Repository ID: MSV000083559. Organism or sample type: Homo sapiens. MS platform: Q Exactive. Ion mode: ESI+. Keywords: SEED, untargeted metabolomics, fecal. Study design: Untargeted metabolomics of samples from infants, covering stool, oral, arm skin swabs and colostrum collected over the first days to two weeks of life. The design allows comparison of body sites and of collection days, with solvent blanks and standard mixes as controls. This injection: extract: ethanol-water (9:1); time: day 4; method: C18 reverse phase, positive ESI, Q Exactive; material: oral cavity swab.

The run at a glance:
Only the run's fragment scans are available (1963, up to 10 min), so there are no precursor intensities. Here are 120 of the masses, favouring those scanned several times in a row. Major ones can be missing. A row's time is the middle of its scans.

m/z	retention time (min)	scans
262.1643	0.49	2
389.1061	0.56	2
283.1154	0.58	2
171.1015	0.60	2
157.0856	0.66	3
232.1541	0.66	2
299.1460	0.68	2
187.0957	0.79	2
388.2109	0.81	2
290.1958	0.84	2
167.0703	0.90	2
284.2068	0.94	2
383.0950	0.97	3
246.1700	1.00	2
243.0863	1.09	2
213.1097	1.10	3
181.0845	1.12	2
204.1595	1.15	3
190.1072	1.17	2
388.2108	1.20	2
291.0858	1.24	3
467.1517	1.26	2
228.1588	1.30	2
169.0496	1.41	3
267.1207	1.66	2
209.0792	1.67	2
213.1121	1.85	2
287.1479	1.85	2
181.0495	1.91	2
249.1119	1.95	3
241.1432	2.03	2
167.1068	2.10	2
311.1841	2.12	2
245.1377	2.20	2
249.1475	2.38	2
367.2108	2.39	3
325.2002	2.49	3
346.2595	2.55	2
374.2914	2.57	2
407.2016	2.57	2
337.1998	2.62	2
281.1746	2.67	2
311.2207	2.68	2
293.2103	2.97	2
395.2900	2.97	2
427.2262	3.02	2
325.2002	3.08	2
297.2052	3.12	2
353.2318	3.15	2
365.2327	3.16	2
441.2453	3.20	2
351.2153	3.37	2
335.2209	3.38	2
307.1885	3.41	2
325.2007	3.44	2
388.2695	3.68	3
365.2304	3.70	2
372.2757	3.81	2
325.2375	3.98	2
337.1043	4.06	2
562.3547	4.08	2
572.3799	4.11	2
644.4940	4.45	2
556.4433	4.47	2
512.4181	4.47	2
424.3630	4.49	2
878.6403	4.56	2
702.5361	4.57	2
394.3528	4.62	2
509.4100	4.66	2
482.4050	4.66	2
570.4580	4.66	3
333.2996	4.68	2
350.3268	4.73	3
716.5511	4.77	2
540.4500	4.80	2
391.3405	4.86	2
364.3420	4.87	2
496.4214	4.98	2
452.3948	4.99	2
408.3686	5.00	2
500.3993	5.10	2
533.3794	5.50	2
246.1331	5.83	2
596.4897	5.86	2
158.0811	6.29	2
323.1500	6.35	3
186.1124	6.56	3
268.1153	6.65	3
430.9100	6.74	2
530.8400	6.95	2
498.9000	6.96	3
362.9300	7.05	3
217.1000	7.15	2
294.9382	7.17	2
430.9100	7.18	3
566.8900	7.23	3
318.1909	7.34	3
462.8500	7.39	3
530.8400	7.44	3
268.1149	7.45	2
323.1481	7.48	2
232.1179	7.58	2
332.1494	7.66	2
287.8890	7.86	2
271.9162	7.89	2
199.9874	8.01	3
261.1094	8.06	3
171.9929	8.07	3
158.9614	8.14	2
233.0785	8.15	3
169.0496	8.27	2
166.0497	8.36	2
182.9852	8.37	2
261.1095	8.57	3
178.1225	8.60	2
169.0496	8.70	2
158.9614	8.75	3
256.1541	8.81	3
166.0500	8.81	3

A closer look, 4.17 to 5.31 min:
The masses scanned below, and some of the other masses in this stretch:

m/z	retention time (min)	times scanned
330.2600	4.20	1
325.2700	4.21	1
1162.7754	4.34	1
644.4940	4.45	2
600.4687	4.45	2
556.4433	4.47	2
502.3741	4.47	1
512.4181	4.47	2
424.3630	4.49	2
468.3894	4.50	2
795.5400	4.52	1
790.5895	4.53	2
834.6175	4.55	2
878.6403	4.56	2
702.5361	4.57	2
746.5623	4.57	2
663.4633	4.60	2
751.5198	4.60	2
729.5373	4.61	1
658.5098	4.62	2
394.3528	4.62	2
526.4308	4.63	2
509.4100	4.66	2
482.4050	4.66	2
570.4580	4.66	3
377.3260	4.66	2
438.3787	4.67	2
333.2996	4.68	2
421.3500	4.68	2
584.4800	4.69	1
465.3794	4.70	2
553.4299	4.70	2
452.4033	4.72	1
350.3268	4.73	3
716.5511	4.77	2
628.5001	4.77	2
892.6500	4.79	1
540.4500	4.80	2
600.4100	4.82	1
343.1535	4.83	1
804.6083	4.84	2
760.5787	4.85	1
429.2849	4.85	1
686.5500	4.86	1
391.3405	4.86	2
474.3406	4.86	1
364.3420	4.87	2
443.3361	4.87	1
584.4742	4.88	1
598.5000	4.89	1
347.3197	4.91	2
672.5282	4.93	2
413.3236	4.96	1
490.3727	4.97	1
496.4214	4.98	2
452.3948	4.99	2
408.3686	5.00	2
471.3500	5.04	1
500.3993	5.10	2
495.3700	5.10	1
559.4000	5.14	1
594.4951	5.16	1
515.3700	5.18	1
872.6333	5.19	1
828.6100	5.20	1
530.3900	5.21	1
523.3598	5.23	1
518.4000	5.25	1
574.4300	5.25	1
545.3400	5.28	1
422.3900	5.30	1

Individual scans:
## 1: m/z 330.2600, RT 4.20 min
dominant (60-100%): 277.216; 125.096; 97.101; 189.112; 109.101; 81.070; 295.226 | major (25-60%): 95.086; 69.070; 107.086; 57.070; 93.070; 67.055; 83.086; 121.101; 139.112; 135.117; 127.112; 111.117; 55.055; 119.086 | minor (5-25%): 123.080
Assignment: Low-mass fragments fit 109.101 C8H13+, 97.101 C7H13+, 95.086 C7H11+, 81.070 C6H9+, 69.070 C5H9+. Formula: undetermined. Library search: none.

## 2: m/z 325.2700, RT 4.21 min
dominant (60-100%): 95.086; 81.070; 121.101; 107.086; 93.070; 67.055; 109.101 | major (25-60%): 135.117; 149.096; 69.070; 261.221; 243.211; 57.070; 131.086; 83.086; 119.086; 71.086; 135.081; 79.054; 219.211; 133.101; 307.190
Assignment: Low-mass fragments fit 107.086 C8H11+, 95.086 C7H11+, 93.070 C7H9+, 81.070 C6H9+, 67.055 C5H7+. Formula: undetermined. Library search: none.

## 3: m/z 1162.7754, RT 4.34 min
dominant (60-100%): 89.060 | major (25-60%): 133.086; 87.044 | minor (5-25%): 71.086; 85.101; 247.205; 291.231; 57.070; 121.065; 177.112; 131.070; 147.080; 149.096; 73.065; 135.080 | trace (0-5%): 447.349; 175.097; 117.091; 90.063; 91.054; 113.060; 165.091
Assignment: Low-mass fragments fit 89.060 C4H9O2+, 87.044 C4H7O2+, 85.101 C6H13+, 71.086 C5H11+, 57.070 C4H9+. Possible markers: 89.060 (polyethylene glycol unit). Formula: undetermined. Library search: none.

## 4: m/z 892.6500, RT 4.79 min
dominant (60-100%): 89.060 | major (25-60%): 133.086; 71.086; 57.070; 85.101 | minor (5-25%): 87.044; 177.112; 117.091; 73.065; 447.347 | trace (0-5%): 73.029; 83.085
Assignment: Ion C44H94NO16+, likely [M+NH4]+ of C44H90O16; structure open. A better scan would help confirm this.
Chance of each structure for C44H90O16 [M+NH4]+: 0.35 CCCCCCCCCCCCCCOCCOCCOCCOCCOCCOCCOCCOCCOCCOCCOCCOCCOCCOCCOCCO | 0.65 other

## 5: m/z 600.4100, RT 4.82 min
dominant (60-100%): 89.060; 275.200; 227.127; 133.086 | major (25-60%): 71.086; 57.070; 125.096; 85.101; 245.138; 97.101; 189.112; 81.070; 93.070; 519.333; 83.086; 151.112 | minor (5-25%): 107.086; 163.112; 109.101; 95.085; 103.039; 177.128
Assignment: Low-mass fragments fit 97.101 C7H13+, 89.060 C4H9O2+, 85.101 C6H13+, 71.086 C5H11+, 57.070 C4H9+. Possible markers: 89.060 (polyethylene glycol unit). Candidate ion formulas, none certain: C32H58NO9+ 0.41. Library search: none.

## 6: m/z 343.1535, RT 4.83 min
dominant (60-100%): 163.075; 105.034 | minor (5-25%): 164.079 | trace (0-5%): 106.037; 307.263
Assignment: Fragment formulas: 163.075 C10H11O2+, 105.034 C7H5O+. Tentatively Di(propylene glycol) dibenzoate, CC(COCC(C)OC(=O)c1ccccc1)OC(=O)c1ccccc1 (C20H22O5, [M+H]+).
Chance of each structure for C20H22O5 [M+H]+: 0.61 Di(propylene glycol) dibenzoate, CC(COCC(C)OC(=O)c1ccccc1)OC(=O)c1ccccc1 | 0.11 2-(2-benzoyloxypropoxy)propyl benzoate, CC(COC(=O)c1ccccc1)OCC(C)OC(=O)c1ccccc1 | 0.10 3-(3-benzoyloxypropoxy)propyl benzoate, O=C(OCCCOCCCOC(=O)c1ccccc1)c1ccccc1 | 0.09 2-(1-benzoyloxypropan-2-yloxy)propyl benzoate, CC(COC(=O)c1ccccc1)OC(C)COC(=O)c1ccccc1 | 0.09 other

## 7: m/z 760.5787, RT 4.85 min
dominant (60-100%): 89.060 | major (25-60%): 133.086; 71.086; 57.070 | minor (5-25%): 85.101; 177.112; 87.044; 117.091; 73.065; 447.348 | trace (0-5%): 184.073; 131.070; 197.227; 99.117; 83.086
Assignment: Fragment formulas: 89.060 C4H9O2+, 71.086 C5H11+, 57.070 C4H9+. Tentatively CCCCCCCCCCCCCCOCCOCCOCCOCCOCCOCCOCCOCCOCCOCCOCCOCCO or a related isomer (C38H78O13, [M+NH4]+). Likely class: Organooxygen compounds.

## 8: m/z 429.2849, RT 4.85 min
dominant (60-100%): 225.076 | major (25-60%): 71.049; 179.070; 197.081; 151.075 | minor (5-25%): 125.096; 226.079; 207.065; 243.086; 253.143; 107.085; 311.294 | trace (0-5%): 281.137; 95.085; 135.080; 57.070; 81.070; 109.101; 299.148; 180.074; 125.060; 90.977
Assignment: Assigned ions: 225.076 C11H13O5+, 71.049 C4H7O+. Ion C23H41O7+, likely [M+H]+ of C23H40O7; structure open.

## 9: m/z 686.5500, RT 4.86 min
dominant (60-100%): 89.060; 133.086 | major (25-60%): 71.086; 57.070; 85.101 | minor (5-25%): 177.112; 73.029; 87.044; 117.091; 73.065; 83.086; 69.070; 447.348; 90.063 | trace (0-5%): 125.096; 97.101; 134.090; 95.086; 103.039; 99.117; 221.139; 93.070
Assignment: Low-mass fragments fit 89.060 C4H9O2+, 85.101 C6H13+, 73.029 C3H5O2+, 71.086 C5H11+, 57.070 C4H9+. Possible markers: 89.060 (polyethylene glycol unit). Formula: undetermined. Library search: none.

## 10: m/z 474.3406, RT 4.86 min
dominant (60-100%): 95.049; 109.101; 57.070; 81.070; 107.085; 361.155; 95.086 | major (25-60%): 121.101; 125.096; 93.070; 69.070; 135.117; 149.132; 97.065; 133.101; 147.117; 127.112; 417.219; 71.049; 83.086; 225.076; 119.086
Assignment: Fragments: 109.101 C8H13+, 95.049 C6H7O+, 81.070 C6H9+, 57.070 C4H9+. Tentative composition C29H48NO2S+.

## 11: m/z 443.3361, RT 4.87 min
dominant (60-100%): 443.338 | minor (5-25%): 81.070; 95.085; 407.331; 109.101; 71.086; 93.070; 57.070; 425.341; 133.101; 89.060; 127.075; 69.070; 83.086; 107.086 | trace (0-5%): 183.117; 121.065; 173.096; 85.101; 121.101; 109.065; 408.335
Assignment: Low-mass fragments fit 109.101 C8H13+, 95.085 C7H11+, 93.070 C7H9+, 81.070 C6H9+, 71.086 C5H11+. Formula: undetermined. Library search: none.

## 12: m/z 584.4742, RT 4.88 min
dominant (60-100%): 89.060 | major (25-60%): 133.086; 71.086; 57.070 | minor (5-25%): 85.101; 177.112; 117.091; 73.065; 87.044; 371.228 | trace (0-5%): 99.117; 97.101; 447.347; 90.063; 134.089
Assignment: Fragments: 89.060 C4H9O2+, 85.101 C6H13+, 71.086 C5H11+, 57.070 C4H9+. Tentatively CCCCCCCCCCCCCCOCCOCCOCCOCCOCCOCCOCCOCCO or a related isomer (C30H62O9, [M+NH4]+).

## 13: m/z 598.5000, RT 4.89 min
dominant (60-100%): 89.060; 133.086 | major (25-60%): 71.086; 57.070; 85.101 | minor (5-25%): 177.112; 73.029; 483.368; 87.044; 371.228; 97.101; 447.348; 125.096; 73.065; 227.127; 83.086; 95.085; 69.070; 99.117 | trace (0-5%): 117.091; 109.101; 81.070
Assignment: Low-mass fragments fit 89.060 C4H9O2+, 85.101 C6H13+, 73.029 C3H5O2+, 71.086 C5H11+, 57.070 C4H9+. Possible markers: 89.060 (polyethylene glycol unit). Formula: undetermined. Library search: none.

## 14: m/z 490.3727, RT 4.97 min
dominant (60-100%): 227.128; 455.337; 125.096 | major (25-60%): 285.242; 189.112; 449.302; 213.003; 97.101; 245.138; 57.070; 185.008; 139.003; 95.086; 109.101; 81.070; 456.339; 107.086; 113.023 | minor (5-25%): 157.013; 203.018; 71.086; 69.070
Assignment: Losses from the precursor: H2O + NH3 to 455.337. Fragment formulas: 455.337 C26H47O6+, 285.242 C17H33O3+, 227.128 C12H19O4+, 189.112 C9H17O4+. Tentative composition C26H52NO7+.

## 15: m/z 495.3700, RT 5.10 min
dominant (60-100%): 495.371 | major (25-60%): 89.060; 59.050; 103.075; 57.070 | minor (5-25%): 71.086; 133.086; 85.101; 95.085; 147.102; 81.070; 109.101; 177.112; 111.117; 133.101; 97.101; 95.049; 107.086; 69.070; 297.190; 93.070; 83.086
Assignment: Low-mass fragments fit 89.060 C4H9O2+, 85.101 C6H13+, 71.086 C5H11+, 59.050 C3H7O+, 57.070 C4H9+. Possible markers: 89.060 (polyethylene glycol unit). Candidate ion formulas, none certain: C29H51O6+ 0.33. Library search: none.

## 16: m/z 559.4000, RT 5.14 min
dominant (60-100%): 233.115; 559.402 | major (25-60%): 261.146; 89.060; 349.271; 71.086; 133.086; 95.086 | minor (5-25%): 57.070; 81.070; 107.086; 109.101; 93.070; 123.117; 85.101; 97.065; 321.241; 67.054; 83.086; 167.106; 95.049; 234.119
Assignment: Low-mass fragments fit 95.086 C7H11+, 89.060 C4H9O2+, 81.070 C6H9+, 71.086 C5H11+, 57.070 C4H9+. Possible markers: 89.060 (polyethylene glycol unit). Formula: undetermined. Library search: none.

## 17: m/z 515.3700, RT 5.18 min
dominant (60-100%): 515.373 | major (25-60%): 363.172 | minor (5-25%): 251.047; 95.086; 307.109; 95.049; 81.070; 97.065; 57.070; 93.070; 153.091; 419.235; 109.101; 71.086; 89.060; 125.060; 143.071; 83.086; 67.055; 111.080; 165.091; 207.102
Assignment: Tentative composition C30H52NaO5+. The call may need more than this one scan.

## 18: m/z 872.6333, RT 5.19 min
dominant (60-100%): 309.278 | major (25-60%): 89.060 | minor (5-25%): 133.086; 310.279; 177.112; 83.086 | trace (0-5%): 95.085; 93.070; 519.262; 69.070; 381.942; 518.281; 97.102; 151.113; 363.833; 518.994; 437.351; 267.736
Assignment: Peaks explained: 309.278 C20H37O2+, 177.112 C8H17O4+, 89.060 C4H9O2+, 83.086 C6H11+. Ion C44H90NO15+, likely [M+NH4]+ of C44H86O15; structure open.
Chance of each structure for C44H86O15 [M+NH4]+: 0.20 CCCCCCCCC=CCCCCCCCC(=O)OCCOCCOCCOCCOCCOCCOCCOCCOCCOCCOCCOCCOCCO (in silico) | 0.80 other

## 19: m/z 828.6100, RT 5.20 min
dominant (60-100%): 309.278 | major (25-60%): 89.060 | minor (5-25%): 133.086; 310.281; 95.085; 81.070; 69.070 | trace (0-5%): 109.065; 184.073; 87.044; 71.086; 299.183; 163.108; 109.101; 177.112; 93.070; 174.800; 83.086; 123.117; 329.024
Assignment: Peaks explained: 309.278 C20H37O2+, 109.065 C7H9O+, 95.085 C7H11+, 89.060 C4H9O2+, 81.070 C6H9+, 69.070 C5H9+. Tentatively CCCCCCCCC=CCCCCCCCC(=O)OCCOCCOCCOCCOCCOCCOCCOCCOCCOCCOCCOCCO or a related isomer (C42H82O14, [M+NH4]+).

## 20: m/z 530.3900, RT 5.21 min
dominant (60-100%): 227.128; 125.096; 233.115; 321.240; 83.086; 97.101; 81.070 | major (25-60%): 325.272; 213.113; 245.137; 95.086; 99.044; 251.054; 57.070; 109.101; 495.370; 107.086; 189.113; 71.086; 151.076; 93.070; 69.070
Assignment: Low-mass fragments fit 97.101 C7H13+, 95.086 C7H11+, 83.086 C6H11+, 81.070 C6H9+, 57.070 C4H9+. Formula: undetermined. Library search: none.

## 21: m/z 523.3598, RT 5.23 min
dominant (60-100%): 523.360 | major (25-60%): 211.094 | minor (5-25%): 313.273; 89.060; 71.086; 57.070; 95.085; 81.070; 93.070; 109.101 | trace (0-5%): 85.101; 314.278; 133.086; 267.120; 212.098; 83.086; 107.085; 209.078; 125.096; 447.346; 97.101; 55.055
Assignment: Assigned ions: 313.273 C19H37O3+, 211.094 C9H16NaO4+. Tentative composition C28H52NaO7+.

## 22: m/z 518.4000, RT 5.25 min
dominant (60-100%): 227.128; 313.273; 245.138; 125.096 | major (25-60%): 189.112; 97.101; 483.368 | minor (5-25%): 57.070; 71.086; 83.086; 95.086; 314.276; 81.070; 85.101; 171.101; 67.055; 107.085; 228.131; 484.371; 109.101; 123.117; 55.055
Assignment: Tentative composition C26H57NNaO7+. This ion alone may not settle the call.

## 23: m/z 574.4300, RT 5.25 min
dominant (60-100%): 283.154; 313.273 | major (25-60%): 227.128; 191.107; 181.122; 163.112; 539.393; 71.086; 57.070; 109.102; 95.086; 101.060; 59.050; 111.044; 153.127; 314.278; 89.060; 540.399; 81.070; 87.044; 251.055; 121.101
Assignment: Losses from the precursor: H2O + NH3 to 539.393. Fragments: 313.273 C19H37O3+, 283.154 C15H23O5+, 227.128 C12H19O4+, 191.107 C12H15O2+. Tentative composition C31H60NO8+.

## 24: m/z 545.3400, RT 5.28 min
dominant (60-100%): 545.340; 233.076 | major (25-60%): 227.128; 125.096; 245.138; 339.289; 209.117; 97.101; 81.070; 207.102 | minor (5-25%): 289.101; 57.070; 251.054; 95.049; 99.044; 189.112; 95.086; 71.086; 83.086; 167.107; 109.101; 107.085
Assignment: Low-mass fragments fit 99.044 C5H7O2+, 97.101 C7H13+, 95.086 C7H11+, 81.070 C6H9+, 57.070 C4H9+. Formula: undetermined. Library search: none.

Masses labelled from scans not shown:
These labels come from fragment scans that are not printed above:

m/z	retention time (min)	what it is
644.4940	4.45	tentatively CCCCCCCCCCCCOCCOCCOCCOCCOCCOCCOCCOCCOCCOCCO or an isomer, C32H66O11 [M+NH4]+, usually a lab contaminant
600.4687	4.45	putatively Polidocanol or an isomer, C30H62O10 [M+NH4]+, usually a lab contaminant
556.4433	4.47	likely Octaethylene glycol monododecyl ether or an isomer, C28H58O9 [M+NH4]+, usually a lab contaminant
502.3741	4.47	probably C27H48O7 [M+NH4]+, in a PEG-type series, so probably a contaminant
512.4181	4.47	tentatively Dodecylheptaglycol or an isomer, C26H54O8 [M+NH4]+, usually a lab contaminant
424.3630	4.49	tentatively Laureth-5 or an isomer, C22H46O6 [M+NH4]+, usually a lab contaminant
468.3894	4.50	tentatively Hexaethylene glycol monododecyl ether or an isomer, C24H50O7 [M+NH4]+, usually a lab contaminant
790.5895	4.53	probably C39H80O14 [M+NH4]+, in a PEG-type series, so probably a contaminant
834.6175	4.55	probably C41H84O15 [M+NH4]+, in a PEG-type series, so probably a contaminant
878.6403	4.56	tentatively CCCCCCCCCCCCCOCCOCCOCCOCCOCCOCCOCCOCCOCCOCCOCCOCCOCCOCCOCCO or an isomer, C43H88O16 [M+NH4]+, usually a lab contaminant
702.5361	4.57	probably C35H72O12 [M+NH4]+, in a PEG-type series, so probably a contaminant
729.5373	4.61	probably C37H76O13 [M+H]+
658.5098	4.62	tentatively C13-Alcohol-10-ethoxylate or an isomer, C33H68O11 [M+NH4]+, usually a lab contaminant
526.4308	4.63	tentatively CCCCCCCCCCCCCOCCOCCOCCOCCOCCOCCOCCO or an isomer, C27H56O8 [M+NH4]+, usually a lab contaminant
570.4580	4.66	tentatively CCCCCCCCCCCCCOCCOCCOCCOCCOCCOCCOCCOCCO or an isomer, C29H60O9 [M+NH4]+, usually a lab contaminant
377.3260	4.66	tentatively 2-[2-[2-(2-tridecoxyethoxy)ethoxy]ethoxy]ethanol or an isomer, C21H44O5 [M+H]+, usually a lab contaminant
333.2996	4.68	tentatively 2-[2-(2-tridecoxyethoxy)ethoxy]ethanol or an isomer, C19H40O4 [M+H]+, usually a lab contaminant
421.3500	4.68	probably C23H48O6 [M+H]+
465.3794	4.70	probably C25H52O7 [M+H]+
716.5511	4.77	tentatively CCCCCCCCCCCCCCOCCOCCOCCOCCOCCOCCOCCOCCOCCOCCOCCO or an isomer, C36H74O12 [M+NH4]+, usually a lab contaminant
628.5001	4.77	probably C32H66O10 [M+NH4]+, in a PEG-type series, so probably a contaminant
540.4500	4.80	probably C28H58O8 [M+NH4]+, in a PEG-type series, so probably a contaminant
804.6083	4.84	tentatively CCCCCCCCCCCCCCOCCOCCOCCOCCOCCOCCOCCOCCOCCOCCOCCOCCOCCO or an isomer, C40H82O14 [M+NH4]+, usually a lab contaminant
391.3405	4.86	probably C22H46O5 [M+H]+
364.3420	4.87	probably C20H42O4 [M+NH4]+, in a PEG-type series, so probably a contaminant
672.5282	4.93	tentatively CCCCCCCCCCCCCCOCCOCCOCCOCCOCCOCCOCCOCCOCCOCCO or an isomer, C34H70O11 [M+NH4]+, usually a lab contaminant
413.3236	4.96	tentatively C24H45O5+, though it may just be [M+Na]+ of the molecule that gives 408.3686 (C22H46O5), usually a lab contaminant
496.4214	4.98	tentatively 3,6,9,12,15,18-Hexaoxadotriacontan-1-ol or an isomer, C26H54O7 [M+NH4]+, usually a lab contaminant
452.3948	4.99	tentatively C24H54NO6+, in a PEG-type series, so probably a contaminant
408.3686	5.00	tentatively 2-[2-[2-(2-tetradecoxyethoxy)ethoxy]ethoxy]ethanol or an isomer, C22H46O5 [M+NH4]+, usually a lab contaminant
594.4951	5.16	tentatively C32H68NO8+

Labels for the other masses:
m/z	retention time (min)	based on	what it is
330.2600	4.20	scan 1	unassigned
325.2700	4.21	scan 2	unassigned
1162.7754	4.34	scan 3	unassigned
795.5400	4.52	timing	probably [M+Na]+ of the molecule that gives 790.5895 (C39H80O14), in a PEG-type series, so probably a contaminant
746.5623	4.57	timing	probably [M+NH4]+ of the molecule that gives 729.5373 (C37H76O13)
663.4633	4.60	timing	probably [M+Na]+ of the molecule that gives 658.5098 (tentatively C13-Alcohol-10-ethoxylate or an isomer), usually a lab contaminant
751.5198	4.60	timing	probably [M+Na]+ of the molecule that gives 729.5373 (C37H76O13)
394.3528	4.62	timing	probably [M+NH4]+ of the molecule that gives 377.3260 (C21H44O5), usually a lab contaminant
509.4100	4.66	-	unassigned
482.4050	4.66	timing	probably [M+NH4]+ of the molecule that gives 465.3794 (C25H52O7)
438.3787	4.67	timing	probably [M+NH4]+ of the molecule that gives 421.3500 (C23H48O6)
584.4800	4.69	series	probably an ethoxylated polymer, in a series 44.026 Da apart in neutral mass
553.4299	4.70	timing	probably [M+H]+ of the molecule that gives 570.4580 (tentatively CCCCCCCCCCCCCOCCOCCOCCOCCOCCOCCOCCOCCO or an isomer), usually a lab contaminant
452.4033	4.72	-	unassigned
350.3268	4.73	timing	probably [M+NH4]+ of the molecule that gives 333.2996 (tentatively 2-[2-(2-tridecoxyethoxy)ethoxy]ethanol or an isomer), usually a lab contaminant
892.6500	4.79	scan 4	probably C44H90O16 [M+NH4]+
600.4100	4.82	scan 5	unassigned
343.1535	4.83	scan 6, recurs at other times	tentatively Di(propylene glycol) dibenzoate, C20H22O5 [M+H]+, usually a lab contaminant (perhaps background, or a peak's tail)
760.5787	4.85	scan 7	tentatively CCCCCCCCCCCCCCOCCOCCOCCOCCOCCOCCOCCOCCOCCOCCOCCOCCO or an isomer, C38H78O13 [M+NH4]+, usually a lab contaminant
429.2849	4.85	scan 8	probably C23H40O7 [M+H]+
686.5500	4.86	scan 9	unassigned
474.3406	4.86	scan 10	tentatively C29H48NO2S+
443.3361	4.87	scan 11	unassigned
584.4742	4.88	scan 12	tentatively CCCCCCCCCCCCCCOCCOCCOCCOCCOCCOCCOCCOCCO or an isomer, C30H62O9 [M+NH4]+, usually a lab contaminant
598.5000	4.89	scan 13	unassigned
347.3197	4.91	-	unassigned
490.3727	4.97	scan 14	tentatively C26H52NO7+
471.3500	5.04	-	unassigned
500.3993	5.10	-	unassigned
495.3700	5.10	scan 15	unassigned
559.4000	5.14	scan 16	unassigned
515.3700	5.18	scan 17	tentatively C30H52NaO5+
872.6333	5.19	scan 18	probably C44H86O15 [M+NH4]+, in a PEG-type series, so probably a contaminant
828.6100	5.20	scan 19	tentatively CCCCCCCCC=CCCCCCCCC(=O)OCCOCCOCCOCCOCCOCCOCCOCCOCCOCCOCCOCCO or an isomer, C42H82O14 [M+NH4]+, usually a lab contaminant
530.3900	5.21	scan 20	unassigned
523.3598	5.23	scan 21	tentatively C28H52NaO7+
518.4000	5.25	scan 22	tentatively C26H57NNaO7+
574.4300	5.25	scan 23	tentatively C31H60NO8+
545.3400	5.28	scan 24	unassigned
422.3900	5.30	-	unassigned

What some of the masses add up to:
- At 4.53 min, 2 masses probably come from one molecule, C39H80O14, in a PEG-type series, so probably a contaminant: 790.5895 [M+NH4]+ and 795.5400 [M+Na]+.
- At 4.61 min, 3 masses probably come from one molecule, C37H76O13: 729.5373 [M+H]+, 751.5198 [M+Na]+ and 746.5623 [M+NH4]+.
- At 4.62 min, 2 masses probably come from one molecule, tentatively C13-Alcohol-10-ethoxylate or an isomer (C33H68O11), usually a lab contaminant: 658.5098 [M+NH4]+ and 663.4633 [M+Na]+.
- At 4.66 min, 2 masses probably come from one molecule, tentatively CCCCCCCCCCCCCOCCOCCOCCOCCOCCOCCOCCOCCO or an isomer (C29H60O9), usually a lab contaminant: 570.4580 [M+NH4]+ and 553.4299 [M+H]+.
- At 4.66 min, 2 masses probably come from one molecule, tentatively 2-[2-[2-(2-tridecoxyethoxy)ethoxy]ethoxy]ethanol or an isomer (C21H44O5), usually a lab contaminant: 377.3260 [M+H]+ and 394.3528 [M+NH4]+.
- At 4.68 min, 2 masses probably come from one molecule, tentatively 2-[2-(2-tridecoxyethoxy)ethoxy]ethanol or an isomer (C19H40O4), usually a lab contaminant: 333.2996 [M+H]+ and 350.3268 [M+NH4]+.
- At 4.68 min, 2 masses probably come from one molecule, C23H48O6: 421.3500 [M+H]+ and 438.3787 [M+NH4]+.
- At 4.70 min, 2 masses probably come from one molecule, C25H52O7: 465.3794 [M+H]+ and 482.4050 [M+NH4]+.